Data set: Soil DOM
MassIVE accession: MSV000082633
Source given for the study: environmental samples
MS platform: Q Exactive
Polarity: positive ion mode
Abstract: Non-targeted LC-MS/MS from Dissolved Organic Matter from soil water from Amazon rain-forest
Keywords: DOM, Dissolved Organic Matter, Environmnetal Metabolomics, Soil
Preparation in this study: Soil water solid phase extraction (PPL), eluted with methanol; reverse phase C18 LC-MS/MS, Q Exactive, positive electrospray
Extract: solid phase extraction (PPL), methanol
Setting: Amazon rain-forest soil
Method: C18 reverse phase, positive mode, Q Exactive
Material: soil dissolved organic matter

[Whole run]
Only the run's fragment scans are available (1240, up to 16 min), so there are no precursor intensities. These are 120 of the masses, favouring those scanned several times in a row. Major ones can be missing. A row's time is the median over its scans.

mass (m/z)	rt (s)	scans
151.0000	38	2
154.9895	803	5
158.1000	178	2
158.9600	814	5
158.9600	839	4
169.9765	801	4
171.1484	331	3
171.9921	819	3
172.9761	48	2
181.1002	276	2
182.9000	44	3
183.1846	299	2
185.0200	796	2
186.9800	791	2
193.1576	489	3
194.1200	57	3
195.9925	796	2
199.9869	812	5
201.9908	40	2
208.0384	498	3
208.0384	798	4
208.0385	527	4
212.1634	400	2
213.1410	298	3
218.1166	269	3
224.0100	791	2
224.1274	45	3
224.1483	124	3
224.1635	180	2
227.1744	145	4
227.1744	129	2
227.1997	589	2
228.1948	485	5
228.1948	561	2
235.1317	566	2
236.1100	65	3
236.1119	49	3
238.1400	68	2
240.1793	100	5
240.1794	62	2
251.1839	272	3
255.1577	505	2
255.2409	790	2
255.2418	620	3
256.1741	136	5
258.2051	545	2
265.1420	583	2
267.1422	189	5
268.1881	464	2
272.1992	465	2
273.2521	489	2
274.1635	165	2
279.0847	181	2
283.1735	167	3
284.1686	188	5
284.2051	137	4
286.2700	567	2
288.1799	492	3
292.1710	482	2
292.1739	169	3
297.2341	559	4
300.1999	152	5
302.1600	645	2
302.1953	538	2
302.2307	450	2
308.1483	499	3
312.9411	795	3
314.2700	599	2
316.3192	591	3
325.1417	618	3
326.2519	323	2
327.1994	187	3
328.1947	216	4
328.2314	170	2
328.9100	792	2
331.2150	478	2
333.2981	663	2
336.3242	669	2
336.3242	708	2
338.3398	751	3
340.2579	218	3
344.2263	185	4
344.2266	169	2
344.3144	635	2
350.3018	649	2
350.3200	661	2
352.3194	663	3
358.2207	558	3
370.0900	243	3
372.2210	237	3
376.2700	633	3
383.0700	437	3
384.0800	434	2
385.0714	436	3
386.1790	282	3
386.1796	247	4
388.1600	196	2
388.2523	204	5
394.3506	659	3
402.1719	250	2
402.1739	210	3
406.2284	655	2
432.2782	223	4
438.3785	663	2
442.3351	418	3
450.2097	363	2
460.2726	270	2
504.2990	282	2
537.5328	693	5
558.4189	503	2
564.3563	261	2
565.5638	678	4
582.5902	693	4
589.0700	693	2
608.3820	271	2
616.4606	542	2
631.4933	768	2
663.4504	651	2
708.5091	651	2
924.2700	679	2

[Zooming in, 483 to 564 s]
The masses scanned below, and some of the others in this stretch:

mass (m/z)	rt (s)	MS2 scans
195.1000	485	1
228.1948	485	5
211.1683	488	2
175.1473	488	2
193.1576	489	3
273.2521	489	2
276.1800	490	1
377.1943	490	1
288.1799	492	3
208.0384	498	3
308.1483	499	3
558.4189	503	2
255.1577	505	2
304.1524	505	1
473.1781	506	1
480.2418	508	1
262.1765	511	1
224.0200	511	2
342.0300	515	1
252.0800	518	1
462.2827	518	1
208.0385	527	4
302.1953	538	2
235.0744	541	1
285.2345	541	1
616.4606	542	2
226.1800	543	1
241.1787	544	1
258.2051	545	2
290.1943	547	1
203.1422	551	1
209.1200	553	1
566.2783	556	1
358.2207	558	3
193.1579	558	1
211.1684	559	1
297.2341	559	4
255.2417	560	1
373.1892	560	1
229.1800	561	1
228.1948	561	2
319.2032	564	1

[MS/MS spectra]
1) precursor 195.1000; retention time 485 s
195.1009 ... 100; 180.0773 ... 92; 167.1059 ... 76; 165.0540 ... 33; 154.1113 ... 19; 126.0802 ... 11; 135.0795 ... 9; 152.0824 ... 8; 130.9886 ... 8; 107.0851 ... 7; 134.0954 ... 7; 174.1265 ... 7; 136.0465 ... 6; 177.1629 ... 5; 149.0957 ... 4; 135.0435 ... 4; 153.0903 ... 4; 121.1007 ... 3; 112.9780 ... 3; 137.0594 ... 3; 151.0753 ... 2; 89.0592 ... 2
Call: Likely formula C11H14O3 ([M+H]+, ion C11H15O3+). Estimated probability 0.86.
Peak assignments: 107.0851 C8H11+ (loss of C3H4O3) | 135.0795 C9H11O+ (loss of C2H4O2) | 149.0957 C10H13O+ (loss of CH2O2) | 165.0540 C9H9O3+ (loss of C2H6) | 167.1059 C10H15O2+ (loss of CO) | 180.0773 C10H12O3+• | 195.1009 C11H15O3+ (precursor)

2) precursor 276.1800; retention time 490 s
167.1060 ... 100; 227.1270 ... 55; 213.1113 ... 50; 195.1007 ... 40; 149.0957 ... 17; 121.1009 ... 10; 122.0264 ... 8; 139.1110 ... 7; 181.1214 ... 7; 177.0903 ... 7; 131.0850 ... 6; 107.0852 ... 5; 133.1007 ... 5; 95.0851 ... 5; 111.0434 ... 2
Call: Likely formula C13H22O5 ([M+NH4]+, ion C13H26NO5+). Estimated probability 1.00.
Peak assignments: 95.0851 C7H11+ | 107.0852 C8H11+ | 121.1009 C9H13+ | 131.0850 C10H11+ | 133.1007 C10H13+ | 139.1110 C9H15O+ | 149.0957 C10H13O+ | 167.1060 C10H15O2+ | 177.0903 C11H13O2+ | 181.1214 C11H17O2+ | 195.1007 C11H15O3+ | 213.1113 C11H17O4+ | 227.1270 C12H19O4+
Candidates for C13H22O5 [M+NH4]+, with the chance of each: dimethyl 4-oxoundecanedioate, COC(=O)CCCCCCC(=O)CCC(=O)OC 0.43 | dimethyl 6-oxoundecanedioate, COC(=O)CCCCC(=O)CCCCC(=O)OC 0.09 | dimethyl 5-oxoundecanedioate, COC(=O)CCCCCC(=O)CCCC(=O)OC 0.06 | dimethyl 2-(4-oxobutyl)heptanedioate, COC(=O)CCCCC(CCCC=O)C(=O)OC 0.06 | none of these 0.36

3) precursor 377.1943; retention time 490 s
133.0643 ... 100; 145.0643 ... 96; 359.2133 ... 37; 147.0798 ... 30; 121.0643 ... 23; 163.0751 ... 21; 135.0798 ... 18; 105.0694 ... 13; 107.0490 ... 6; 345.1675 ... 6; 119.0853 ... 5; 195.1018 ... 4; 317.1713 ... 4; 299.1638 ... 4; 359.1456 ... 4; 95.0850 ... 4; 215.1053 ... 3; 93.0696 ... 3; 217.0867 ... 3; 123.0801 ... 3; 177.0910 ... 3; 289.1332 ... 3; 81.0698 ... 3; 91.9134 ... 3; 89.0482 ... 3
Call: Likely formula C21H28O6 ([M+H]+, ion C21H29O6+). Estimated probability 0.76.
Peak assignments: 105.0694 C8H9+ | 107.0490 C7H7O+ | 119.0853 C9H11+ | 121.0643 C8H9O+ | 133.0643 C9H9O+ | 135.0798 C9H11O+ | 145.0643 C10H9O+ | 147.0798 C10H11O+ | 163.0751 C10H11O2+ | 345.1675 C20H25O5+ (loss of CH4O)

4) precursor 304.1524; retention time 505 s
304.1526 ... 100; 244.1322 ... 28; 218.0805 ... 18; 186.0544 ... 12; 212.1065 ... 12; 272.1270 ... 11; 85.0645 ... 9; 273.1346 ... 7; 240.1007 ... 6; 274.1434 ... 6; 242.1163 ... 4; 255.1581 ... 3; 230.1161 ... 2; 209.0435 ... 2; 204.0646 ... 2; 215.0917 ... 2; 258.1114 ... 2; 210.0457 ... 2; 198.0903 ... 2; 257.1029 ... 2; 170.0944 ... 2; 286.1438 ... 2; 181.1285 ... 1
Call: Composition C17H22NO4+; not identified further. Estimated probability 0.98.
Peak assignments: 85.0645 C5H9O+ | 186.0544 C11H8NO2+ | 198.0903 C13H12NO+ | 204.0646 C11H10NO3+ | 212.1065 C14H14NO+ (loss of C3H8O3) | 218.0805 C12H12NO3+ (loss of C5H10O) | 230.1161 C14H16NO2+ (loss of C3H6O2) | 240.1007 C15H14NO2+ | 242.1163 C15H16NO2+ (loss of C2H6O2) | 244.1322 C15H18NO2+ (loss of C2H4O2) | 258.1114 C15H16NO3+ (loss of C2H6O) | 272.1270 C16H18NO3+ (loss of CH4O) | 273.1346 C16H19NO3+• | 274.1434 C16H20NO3+ (loss of CH2O) | 304.1526 C17H22NO4+ (precursor)

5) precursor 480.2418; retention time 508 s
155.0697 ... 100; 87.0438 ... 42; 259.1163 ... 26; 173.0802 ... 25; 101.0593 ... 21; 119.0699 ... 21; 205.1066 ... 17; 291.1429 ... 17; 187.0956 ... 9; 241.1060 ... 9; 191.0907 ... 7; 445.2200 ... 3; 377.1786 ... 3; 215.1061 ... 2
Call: Likely formula C21H34O11 ([M+NH4]+, ion C21H38NO11+). Estimated probability 0.99. Likely class: Carboxylic acids and derivatives.
Peak assignments: 87.0438 C4H7O2+ | 101.0593 C5H9O2+ | 119.0699 C5H11O3+ | 155.0697 C8H11O3+ | 173.0802 C8H13O4+ | 187.0956 C9H15O4+ | 191.0907 C8H15O5+ | 205.1066 C9H17O5+ | 241.1060 C12H17O5+ | 259.1163 C12H19O6+ | 291.1429 C13H23O7+
Candidates for C21H34O11 [M+NH4]+, with the chance of each: COC(=O)CC(C)OC(=O)CC(C)OC(=O)CC(C)OC(=O)CC(C)OC(=O)CC(C)O (in silico) 0.18 | none of these 0.82

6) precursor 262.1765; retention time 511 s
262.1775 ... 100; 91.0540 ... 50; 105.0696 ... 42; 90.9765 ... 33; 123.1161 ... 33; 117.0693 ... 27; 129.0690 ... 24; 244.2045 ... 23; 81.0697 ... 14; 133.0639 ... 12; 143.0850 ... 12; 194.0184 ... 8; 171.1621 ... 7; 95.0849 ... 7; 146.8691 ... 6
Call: Composition C14H25NNaO2+; not identified further. Another ion of the same compound would help confirm this. Estimated probability 0.97.
Peak assignments: 81.0697 C6H9+ | 91.0540 C7H7+ | 95.0849 C7H11+ | 105.0696 C8H9+ | 117.0693 C9H9+ | 123.1161 C9H15+ | 129.0690 C10H9+ | 133.0639 C9H9O+ | 143.0850 C11H11+ | 262.1775 C14H25NNaO2+ (precursor)

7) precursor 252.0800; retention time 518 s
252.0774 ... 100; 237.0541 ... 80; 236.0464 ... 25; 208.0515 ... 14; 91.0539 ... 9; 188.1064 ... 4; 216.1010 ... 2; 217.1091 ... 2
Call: Likely formula C13H14ClNO2 ([M+H]+, ion C13H15ClNO2+). Estimated probability 0.72.
Peak assignments: 91.0539 C7H7+ | 188.1064 C12H14NO+ (loss of CHClO) | 208.0515 C11H11ClNO+ (loss of C2H4O) | 236.0464 C12H11ClNO2+ (loss of CH4) | 237.0541 C12H12ClNO2+• | 252.0774 C13H15ClNO2+ (precursor)

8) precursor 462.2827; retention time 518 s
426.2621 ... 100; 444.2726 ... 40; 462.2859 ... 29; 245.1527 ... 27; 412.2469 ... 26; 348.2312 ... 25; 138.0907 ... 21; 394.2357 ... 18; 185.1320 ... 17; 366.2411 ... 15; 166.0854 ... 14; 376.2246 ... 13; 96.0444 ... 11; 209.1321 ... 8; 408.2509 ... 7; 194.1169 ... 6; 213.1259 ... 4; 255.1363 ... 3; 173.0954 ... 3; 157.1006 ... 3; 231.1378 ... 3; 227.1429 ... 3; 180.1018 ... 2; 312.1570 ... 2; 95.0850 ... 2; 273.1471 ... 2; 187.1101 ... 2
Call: Composition C26H40NO6+; not identified further. Estimated probability 1.00.
Peak assignments: 96.0444 C5H6NO+ | 138.0907 C8H12NO+ | 166.0854 C9H12NO2+ | 185.1320 C14H17+ | 194.1169 C11H16NO2+ | 209.1321 C16H17+ | 245.1527 C16H21O2+ | 348.2312 C24H30NO+ | 366.2411 C24H32NO2+ | 376.2246 C25H30NO2+ | 394.2357 C25H32NO3+ | 408.2509 C26H34NO3+ (loss of 3 H2O) | 412.2469 C25H34NO4+ | 426.2621 C26H36NO4+ (loss of 2 H2O) | 444.2726 C26H38NO5+ (loss of H2O) | 462.2859 C26H40NO6+ (precursor)

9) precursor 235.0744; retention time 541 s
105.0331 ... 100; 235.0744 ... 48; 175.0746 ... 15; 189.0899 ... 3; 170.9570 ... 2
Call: Ion formula probably C16H11O2+. Estimated probability 0.66.
Peak assignments: 105.0331 C7H5O+ | 235.0744 C16H11O2+ (precursor)

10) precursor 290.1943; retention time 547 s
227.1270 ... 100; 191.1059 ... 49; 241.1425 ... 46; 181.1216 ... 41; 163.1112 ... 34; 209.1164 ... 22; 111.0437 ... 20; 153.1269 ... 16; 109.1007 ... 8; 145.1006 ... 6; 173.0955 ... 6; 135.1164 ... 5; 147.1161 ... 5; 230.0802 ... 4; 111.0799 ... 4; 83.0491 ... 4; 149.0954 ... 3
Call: Level 3: related to the [M+NH4]+ ion of 4-Oxododecanedioic acid, O=C(O)CCCCCCCC(=O)CCC(=O)O, with +C2H4 (+28.0313 Da). That gives C14H24O5 ([M+NH4]+). The scaffold is a hypothesis.
Peak assignments: 83.0491 C5H7O+ | 109.1007 C8H13+ | 111.0437 C6H7O2+ | 111.0799 C7H11O+ | 135.1164 C10H15+ | 145.1006 C11H13+ | 147.1161 C11H15+ | 149.0954 C10H13O+ | 153.1269 C10H17O+ | 163.1112 C11H15O+ | 173.0955 C12H13O+ | 181.1216 C11H17O2+ | 191.1059 C12H15O2+ | 209.1164 C12H17O3+ | 227.1270 C12H19O4+

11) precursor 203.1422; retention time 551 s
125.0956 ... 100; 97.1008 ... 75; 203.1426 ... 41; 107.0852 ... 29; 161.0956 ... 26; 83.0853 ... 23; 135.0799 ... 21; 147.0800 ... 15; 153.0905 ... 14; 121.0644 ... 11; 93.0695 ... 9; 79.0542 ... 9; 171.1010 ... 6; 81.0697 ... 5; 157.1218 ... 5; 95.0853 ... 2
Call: Composition C14H19O+; not identified further. Estimated probability 0.99.
Peak assignments: 79.0542 C6H7+ | 81.0697 C6H9+ | 83.0853 C6H11+ | 93.0695 C7H9+ | 97.1008 C7H13+ | 107.0852 C8H11+ (loss of C6H8O) | 121.0644 C8H9O+ (loss of C6H10) | 125.0956 C8H13O+ (loss of C6H6) | 135.0799 C9H11O+ (loss of C5H8) | 147.0800 C10H11O+ (loss of C4H8) | 161.0956 C11H13O+ (loss of C3H6) | 203.1426 C14H19O+ (precursor)

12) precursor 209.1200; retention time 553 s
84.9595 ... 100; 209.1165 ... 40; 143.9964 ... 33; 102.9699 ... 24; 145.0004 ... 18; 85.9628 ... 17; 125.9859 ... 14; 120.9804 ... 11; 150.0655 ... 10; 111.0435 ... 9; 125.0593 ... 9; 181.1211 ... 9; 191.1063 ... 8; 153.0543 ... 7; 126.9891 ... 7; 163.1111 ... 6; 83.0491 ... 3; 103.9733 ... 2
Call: Formula: undetermined. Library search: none.

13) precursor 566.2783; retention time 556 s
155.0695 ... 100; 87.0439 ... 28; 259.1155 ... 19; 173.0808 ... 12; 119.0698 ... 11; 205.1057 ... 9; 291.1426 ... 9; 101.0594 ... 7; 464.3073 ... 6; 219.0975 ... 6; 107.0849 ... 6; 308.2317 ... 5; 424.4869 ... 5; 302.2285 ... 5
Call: Likely formula C25H40O13 ([M+NH4]+, ion C25H44NO13+). Estimated probability 0.96. Likely class: Carboxylic acids and derivatives.
Peak assignments: 87.0439 C4H7O2+ | 101.0594 C5H9O2+ | 107.0849 C8H11+ | 119.0698 C5H11O3+ | 155.0695 C8H11O3+ | 173.0808 C8H13O4+ | 205.1057 C9H17O5+ | 259.1155 C12H19O6+ | 291.1426 C13H23O7+
Candidates for C25H40O13 [M+NH4]+, with the chance of each: COC(=O)CC(C)OC(=O)CC(C)OC(=O)CC(C)OC(=O)CC(C)OC(=O)CC(C)OC(=O)CC(C)O (in silico) 0.16 | none of these 0.84

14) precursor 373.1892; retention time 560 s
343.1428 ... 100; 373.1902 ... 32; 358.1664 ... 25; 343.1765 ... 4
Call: Ion formula probably C24H25N2O2+. Estimated probability 0.77.
Peak assignments: 343.1428 C22H19N2O2+ (loss of C2H6) | 358.1664 C23H22N2O2+• | 373.1902 C24H25N2O2+ (precursor)

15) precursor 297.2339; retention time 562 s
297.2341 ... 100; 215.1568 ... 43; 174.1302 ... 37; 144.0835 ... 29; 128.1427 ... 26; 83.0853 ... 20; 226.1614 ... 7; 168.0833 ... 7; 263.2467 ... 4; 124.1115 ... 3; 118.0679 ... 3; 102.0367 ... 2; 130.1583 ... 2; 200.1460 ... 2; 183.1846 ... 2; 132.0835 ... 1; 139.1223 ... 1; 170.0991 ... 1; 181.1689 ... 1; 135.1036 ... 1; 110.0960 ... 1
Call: Low-mass fragments fit 128.1427 C8H18N+, 124.1115 C8H14N+, 83.0853 C6H11+. Formula candidates: C17H33N2S+ 0.37. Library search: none.

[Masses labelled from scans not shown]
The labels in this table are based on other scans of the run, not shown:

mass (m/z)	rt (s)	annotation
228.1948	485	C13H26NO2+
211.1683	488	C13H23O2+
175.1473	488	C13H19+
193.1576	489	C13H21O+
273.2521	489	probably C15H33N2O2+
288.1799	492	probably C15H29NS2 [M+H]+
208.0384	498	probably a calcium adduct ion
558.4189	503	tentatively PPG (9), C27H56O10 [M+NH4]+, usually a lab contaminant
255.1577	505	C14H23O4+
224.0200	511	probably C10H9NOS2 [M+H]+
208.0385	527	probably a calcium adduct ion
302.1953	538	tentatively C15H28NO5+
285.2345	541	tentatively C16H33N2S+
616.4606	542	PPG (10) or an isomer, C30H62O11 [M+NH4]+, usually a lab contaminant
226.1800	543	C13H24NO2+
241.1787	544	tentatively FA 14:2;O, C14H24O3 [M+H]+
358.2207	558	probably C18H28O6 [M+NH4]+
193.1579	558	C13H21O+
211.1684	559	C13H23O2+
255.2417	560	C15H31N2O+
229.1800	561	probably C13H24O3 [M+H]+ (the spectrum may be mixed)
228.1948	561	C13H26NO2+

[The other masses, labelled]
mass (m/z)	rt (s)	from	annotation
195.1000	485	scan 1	probably C11H14O3 [M+H]+
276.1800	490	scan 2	probably C13H22O5 [M+NH4]+
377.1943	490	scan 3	probably C21H28O6 [M+H]+
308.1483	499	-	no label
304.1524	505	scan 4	C17H22NO4+
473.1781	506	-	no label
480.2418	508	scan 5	probably C21H34O11 [M+NH4]+
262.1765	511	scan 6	probably C14H25NNaO2+
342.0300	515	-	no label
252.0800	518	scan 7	probably C13H14ClNO2 [M+H]+
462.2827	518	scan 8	C26H40NO6+
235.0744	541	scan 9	tentatively C16H11O2+
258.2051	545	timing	probably [M+NH4]+ of the molecule that gives 241.1787 (tentatively FA 14:2;O)
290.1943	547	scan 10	probably C14H24O5 [M+NH4]+
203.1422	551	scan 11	C14H19O+
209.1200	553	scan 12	no label
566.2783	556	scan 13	probably C25H40O13 [M+NH4]+
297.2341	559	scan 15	no label
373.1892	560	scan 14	tentatively C24H25N2O2+
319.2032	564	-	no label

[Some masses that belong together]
- At 544 s, 2 masses probably come from one molecule, tentatively FA 14:2;O (C14H24O3): 241.1787 [M+H]+ and 258.2051 [M+NH4]+.